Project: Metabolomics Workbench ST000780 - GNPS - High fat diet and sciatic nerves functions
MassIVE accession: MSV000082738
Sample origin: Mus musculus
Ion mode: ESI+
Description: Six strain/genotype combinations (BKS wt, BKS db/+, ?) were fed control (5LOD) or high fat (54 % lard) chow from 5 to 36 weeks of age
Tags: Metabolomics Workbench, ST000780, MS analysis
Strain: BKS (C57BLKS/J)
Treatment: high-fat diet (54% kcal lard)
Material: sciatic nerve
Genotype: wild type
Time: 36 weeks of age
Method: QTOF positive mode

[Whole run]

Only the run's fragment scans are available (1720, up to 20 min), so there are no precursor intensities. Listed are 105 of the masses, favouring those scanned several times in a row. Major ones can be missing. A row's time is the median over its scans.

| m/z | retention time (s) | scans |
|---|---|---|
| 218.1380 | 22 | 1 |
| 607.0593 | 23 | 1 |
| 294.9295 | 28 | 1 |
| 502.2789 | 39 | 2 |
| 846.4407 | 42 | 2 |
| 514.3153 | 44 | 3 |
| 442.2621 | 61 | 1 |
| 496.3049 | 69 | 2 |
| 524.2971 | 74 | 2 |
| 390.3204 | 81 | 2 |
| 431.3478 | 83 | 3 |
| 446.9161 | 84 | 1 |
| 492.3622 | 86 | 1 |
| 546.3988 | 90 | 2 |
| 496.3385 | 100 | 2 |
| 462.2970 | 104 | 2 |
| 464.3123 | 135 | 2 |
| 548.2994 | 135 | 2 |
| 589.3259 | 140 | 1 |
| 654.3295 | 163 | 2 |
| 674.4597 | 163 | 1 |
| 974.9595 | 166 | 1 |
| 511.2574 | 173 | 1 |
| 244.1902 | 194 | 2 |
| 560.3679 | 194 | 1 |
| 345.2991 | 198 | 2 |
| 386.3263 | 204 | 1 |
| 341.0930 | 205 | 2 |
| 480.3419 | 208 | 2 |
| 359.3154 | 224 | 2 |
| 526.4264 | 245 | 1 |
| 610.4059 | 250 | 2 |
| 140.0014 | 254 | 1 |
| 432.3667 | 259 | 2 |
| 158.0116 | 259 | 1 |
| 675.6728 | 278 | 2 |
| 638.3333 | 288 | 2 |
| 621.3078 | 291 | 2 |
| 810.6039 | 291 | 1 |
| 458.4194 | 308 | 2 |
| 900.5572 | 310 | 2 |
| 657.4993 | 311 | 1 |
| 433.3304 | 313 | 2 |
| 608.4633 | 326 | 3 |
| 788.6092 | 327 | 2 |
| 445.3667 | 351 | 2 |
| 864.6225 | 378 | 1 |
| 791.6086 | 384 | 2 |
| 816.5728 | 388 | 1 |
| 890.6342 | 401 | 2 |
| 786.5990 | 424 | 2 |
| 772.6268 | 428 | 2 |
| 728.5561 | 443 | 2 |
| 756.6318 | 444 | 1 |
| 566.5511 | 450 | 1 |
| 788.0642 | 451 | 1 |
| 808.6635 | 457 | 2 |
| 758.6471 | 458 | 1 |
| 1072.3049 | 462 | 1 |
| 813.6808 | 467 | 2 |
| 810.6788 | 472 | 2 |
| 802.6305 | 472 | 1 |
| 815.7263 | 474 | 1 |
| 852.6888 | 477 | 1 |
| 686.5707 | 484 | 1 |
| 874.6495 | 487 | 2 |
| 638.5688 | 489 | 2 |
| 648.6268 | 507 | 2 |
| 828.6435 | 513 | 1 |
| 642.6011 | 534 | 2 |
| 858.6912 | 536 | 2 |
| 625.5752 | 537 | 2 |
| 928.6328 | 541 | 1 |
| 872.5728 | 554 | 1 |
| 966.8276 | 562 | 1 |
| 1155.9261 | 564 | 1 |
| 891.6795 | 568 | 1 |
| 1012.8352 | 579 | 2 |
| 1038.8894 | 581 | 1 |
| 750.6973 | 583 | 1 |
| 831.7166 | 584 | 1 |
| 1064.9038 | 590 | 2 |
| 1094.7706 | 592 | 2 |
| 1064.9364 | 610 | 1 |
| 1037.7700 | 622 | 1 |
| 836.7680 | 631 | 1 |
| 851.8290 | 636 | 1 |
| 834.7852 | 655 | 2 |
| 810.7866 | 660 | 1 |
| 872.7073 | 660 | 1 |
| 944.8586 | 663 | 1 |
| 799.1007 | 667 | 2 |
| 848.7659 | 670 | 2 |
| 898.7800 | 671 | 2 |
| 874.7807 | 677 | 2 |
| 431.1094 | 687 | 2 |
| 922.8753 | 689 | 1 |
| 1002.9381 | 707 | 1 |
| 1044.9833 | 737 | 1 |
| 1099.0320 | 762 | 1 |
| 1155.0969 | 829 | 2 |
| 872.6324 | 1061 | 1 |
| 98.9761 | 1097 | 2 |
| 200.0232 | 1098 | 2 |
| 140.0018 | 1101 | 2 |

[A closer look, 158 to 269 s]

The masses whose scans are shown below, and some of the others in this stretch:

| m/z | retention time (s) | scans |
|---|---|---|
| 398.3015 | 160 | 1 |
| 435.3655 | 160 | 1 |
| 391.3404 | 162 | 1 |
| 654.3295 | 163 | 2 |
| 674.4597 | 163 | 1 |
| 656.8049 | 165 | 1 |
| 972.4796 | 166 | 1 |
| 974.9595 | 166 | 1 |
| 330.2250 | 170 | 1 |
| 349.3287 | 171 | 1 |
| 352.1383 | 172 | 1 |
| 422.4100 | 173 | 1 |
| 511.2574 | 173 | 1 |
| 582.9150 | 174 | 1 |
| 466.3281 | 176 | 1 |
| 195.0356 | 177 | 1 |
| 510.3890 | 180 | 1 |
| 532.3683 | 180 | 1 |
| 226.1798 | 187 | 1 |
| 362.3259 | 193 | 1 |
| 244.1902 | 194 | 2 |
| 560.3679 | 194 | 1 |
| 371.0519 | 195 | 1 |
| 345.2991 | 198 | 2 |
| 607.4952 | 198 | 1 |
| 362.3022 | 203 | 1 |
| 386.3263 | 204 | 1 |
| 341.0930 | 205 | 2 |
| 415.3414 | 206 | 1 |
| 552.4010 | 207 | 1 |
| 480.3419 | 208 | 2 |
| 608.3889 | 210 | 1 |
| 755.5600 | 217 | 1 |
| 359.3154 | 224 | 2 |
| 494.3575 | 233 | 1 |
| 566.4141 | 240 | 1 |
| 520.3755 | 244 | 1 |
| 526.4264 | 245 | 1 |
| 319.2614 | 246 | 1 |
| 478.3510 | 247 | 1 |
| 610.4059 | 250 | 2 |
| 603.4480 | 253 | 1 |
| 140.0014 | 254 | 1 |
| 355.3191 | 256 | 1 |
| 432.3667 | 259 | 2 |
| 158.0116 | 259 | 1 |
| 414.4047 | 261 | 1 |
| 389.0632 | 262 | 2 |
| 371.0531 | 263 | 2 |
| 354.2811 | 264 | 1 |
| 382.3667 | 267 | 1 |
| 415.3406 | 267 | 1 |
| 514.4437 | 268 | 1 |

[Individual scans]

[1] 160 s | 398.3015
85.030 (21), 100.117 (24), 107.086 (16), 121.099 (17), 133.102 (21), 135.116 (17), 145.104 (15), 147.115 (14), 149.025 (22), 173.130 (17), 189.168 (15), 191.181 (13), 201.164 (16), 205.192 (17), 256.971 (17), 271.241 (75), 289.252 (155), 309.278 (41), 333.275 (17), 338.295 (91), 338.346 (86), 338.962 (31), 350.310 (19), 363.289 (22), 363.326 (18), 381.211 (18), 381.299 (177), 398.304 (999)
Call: By mass alone: 133.102 C10H13+, 107.086 C8H11+, 85.030 C4H5O2+. Formula: undetermined. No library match.

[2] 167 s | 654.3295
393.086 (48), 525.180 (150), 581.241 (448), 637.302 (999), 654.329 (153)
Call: Ion formula probably C33H54NO8P2+.

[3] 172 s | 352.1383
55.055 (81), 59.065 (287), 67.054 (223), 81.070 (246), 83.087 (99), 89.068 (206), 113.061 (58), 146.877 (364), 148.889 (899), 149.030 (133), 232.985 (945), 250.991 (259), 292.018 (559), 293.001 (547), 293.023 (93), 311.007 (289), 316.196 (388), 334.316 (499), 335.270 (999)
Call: By mass alone: 113.061 C6H9O2+, 81.070 C6H9+, 67.054 C5H7+, 55.055 C4H7+. Formula: undetermined. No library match.

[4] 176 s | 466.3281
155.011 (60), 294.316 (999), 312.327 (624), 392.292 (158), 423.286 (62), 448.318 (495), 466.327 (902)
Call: Composition C23H49NO6P+; not identified further. Likely class: Glycerophospholipids.
Peak assignments:
466.327 C23H49NO6P+ (precursor)
448.318 C23H47NO5P+ (loss of H2O)
423.286 C21H44O6P+ (loss of C2H5N)
392.292 C20H43NO4P+ (loss of C3H6O2)
312.327 C20H42NO+
294.316 C20H40N+
155.011 C3H8O5P+

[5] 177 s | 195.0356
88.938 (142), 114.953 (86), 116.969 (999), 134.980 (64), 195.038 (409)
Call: Reads as inorganic or metal-containing ion.

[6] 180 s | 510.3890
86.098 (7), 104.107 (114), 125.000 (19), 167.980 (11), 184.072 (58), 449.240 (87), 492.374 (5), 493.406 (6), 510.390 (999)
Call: Tentatively the lipid LPC O-18:0 (C26H56NO6P, [M+H]+).

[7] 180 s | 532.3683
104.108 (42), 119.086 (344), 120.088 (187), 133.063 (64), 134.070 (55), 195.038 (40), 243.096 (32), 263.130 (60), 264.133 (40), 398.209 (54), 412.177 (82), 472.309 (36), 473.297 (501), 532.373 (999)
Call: Elutes with scan 6, and the two masses fit one molecule, C26H56NO6P, as [M+H]+ there and [M+Na]+ here. The ion is then C26H56NNaO6P+.

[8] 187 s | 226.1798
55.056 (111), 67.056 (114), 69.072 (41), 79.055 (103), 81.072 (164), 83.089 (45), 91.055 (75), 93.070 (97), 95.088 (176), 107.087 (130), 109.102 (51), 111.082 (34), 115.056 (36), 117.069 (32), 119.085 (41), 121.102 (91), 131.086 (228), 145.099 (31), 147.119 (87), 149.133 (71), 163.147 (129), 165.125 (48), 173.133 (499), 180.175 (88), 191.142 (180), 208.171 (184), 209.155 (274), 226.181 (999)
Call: Composition C13H24NO2+; not identified further.
Peak assignments:
226.181 C13H24NO2+ (precursor)
209.155 C13H21O2+ (loss of NH3)
208.171 C13H22NO+ (loss of H2O)
180.175 C12H22N+ (loss of CH2O2)
173.133 C13H17+ (loss of 2 H2O + NH3)
149.133 C11H17+ (loss of C2H7NO2)
131.086 C10H11+
121.102 C9H13+
117.069 C9H9+
109.102 C8H13+
93.070 C7H9+
91.055 C7H7+
79.055 C6H7+

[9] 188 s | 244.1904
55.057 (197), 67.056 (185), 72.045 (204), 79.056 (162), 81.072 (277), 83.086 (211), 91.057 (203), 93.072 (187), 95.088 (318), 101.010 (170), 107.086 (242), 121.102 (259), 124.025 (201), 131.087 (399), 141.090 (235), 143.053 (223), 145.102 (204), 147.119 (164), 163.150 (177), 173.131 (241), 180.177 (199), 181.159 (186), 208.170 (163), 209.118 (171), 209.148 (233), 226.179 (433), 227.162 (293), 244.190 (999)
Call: Composition C13H26NO3+; not identified further.

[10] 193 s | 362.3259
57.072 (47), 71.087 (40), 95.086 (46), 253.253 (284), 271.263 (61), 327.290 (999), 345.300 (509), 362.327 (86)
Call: Likely the lipid MG 17:0 (C20H40O4, [M+NH4]+).
Peak assignments:
362.327 C20H44NO4+ (precursor)
345.300 C20H41O4+ (loss of NH3)
327.290 C20H39O3+ (loss of H2O + NH3)
271.263 C17H35O2+ (loss of C3H9NO2)
253.253 C17H33O+
95.086 C7H11+
71.087 C5H11+

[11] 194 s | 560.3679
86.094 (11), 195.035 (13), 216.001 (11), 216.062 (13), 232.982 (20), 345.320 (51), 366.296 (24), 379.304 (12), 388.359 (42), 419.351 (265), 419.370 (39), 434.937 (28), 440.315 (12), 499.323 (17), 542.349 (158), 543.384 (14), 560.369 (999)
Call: Level 3: LPE 24:3 | C29H54NO7P | [M+H]+.
Peak assignments:
560.369 C29H55NO7P+ (precursor)
419.351 C27H47O3+
388.359 C26H46NO+

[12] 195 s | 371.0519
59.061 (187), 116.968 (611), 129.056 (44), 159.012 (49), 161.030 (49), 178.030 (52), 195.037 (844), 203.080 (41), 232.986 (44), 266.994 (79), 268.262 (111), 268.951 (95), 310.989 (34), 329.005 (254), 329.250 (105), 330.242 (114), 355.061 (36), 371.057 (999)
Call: Reads as metal adduct ion.

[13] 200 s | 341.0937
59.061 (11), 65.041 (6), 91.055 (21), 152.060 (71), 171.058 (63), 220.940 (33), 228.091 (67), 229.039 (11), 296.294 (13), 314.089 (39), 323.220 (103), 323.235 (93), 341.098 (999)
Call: By mass alone: 91.055 C7H7+, 59.061 C2H7N2+. Formula: undetermined. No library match.

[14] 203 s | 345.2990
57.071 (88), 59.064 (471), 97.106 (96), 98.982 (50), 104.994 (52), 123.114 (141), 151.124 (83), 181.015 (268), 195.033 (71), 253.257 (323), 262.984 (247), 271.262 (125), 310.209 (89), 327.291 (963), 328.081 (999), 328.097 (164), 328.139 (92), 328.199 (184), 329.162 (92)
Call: Appears at about the same time as scan 10, and the two masses fit one molecule, C20H40O4, as [M+NH4]+ there and [M+H]+ here. So this ion is probably C20H41O4+.

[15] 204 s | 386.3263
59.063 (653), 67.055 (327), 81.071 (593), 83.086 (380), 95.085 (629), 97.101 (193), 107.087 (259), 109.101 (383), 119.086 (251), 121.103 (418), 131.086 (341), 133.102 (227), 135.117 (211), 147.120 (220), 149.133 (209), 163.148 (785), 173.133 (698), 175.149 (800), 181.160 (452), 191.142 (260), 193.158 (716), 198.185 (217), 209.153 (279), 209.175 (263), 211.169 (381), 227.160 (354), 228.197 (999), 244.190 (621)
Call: Ranked ion formulas (unconfirmed): C22H44NO4+ 0.78. If C22H44NO4+: fragment formulas: 244.190 C13H26NO3+, 228.197 C13H26NO2+, 211.169 C13H23O2+, 198.185 C12H24NO+, 193.158 C13H21O+, 191.142 C13H19O+, 181.160 C12H21O+, 175.149 C13H19+, 173.133 C13H17+, 163.148 C12H19+, 149.133 C11H17+, 135.117 C10H15+, 133.102 C10H13+, 131.086 C10H11+, 119.086 C9H11+, 109.101 C8H13+, 107.087 C8H11+, 97.101 C7H13+, 95.085 C7H11+, 83.086 C6H11+, 81.071 C6H9+, 67.055 C5H7+. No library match.

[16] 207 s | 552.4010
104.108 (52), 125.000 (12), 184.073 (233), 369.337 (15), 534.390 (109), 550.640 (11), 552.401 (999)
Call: LPC 20:0, C28H58NO7P, [M+H]+; lysophosphatidylcholine by its class-specific fragments.
Peak assignments:
552.401 C28H59NO7P+ (precursor)
534.390 C28H57NO6P+ (loss of H2O)
369.337 C23H45O3+
184.073 C5H15NO4P+
125.000 C2H6O4P+
104.108 C5H14NO+

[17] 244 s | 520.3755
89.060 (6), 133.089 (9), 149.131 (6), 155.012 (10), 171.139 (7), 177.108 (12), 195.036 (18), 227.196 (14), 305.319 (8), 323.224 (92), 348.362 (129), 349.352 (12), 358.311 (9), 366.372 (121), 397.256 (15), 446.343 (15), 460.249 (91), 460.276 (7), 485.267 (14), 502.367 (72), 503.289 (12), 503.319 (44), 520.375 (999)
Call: [M+H]+ of LPE O-22:2, C27H54NO6P.
Peak assignments:
520.375 C27H55NO6P+ (precursor)
502.367 C27H53NO5P+ (loss of H2O)
446.343 C24H49NO4P+ (loss of C3H6O2)
366.372 C24H48NO+
358.311 C24H40NO+
348.362 C24H46N+
171.139 C10H19O2+

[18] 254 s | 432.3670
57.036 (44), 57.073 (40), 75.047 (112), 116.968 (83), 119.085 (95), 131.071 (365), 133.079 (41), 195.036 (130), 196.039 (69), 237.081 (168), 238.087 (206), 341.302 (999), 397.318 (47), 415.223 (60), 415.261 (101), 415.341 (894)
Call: Ion formula probably C24H50NO5+. A better scan would help confirm this.

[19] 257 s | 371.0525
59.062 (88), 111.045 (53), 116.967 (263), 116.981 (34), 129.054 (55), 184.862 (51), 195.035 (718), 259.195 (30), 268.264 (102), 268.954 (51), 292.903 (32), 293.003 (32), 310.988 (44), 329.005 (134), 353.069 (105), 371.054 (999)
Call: Reads as metal adduct ion. A better scan would help confirm this.

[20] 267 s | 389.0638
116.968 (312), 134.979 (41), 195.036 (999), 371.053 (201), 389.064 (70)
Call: The ion at 195.036 would be the monomer if this is a proton-bound dimer. Formula: undetermined. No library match.

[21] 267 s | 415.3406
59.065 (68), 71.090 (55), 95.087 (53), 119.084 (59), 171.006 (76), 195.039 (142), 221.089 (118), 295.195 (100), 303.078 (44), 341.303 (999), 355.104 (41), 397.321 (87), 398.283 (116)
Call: Composition C24H47O5+; not identified further. A better scan would help confirm this.

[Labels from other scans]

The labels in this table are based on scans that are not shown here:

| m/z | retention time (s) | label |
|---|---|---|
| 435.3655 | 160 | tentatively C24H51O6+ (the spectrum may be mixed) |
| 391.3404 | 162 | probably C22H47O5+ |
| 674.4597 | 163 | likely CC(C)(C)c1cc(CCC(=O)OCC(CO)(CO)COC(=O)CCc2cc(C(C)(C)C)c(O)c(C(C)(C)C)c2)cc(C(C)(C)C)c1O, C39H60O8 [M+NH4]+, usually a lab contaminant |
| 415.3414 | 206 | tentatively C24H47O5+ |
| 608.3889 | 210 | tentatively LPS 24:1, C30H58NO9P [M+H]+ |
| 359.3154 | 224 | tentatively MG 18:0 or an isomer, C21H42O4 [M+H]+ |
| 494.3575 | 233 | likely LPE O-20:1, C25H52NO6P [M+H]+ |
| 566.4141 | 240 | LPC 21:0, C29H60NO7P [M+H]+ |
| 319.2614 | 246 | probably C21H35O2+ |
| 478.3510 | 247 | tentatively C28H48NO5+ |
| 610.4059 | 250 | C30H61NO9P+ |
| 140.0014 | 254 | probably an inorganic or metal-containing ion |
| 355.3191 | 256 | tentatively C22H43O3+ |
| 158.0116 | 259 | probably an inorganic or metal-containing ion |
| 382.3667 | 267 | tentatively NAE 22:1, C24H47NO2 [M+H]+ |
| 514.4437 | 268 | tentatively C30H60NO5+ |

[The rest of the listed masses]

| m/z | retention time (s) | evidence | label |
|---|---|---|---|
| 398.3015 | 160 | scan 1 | not assigned |
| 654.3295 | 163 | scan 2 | tentatively C33H54NO8P2+ |
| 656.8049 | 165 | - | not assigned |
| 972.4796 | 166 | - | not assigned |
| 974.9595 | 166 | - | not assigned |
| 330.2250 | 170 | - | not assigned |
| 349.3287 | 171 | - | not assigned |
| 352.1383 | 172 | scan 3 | not assigned |
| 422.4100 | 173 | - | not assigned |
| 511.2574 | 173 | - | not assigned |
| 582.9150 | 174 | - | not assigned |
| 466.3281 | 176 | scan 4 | C23H49NO6P+ |
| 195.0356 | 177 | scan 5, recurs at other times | probably an inorganic or metal-containing ion (perhaps background, or a peak's tail) |
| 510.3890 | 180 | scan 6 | tentatively LPC O-18:0, C26H56NO6P [M+H]+ |
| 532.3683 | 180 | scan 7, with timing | probably [M+Na]+ of the molecule that gives 510.3890 (tentatively LPC O-18:0) |
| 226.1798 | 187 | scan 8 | C13H24NO2+ |
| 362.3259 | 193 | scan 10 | likely MG 17:0, C20H40O4 [M+NH4]+ |
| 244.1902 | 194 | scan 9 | probably C13H26NO3+ |
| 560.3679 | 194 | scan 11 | LPE 24:3, C29H54NO7P [M+H]+ |
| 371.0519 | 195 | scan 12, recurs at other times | probably a metal adduct ion (perhaps background, or a peak's tail) |
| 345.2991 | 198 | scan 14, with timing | probably [M+H]+ of the molecule that gives 362.3259 (likely MG 17:0) |
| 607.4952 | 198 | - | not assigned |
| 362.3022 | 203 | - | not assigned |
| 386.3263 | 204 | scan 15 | not assigned |
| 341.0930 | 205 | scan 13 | not assigned |
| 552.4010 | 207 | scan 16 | LPC 20:0, C28H58NO7P [M+H]+ |
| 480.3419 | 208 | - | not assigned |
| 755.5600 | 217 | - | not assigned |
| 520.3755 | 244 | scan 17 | LPE O-22:2, C27H54NO6P [M+H]+ |
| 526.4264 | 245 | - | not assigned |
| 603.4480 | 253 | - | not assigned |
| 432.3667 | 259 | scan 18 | tentatively C24H50NO5+ |
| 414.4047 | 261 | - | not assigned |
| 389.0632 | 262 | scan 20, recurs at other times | not assigned (perhaps background, or a peak's tail) |
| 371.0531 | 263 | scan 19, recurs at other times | probably a metal adduct ion (perhaps background, or a peak's tail) |
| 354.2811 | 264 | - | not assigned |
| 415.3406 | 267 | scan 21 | probably C24H47O5+ |

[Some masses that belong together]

- At 180 s, 2 masses probably come from one molecule, tentatively LPC O-18:0 (C26H56NO6P): 510.3890 [M+H]+ and 532.3683 [M+Na]+.
- At 193 s, 2 masses probably come from one molecule, likely MG 17:0 (C20H40O4): 362.3259 [M+NH4]+ and 345.2991 [M+H]+.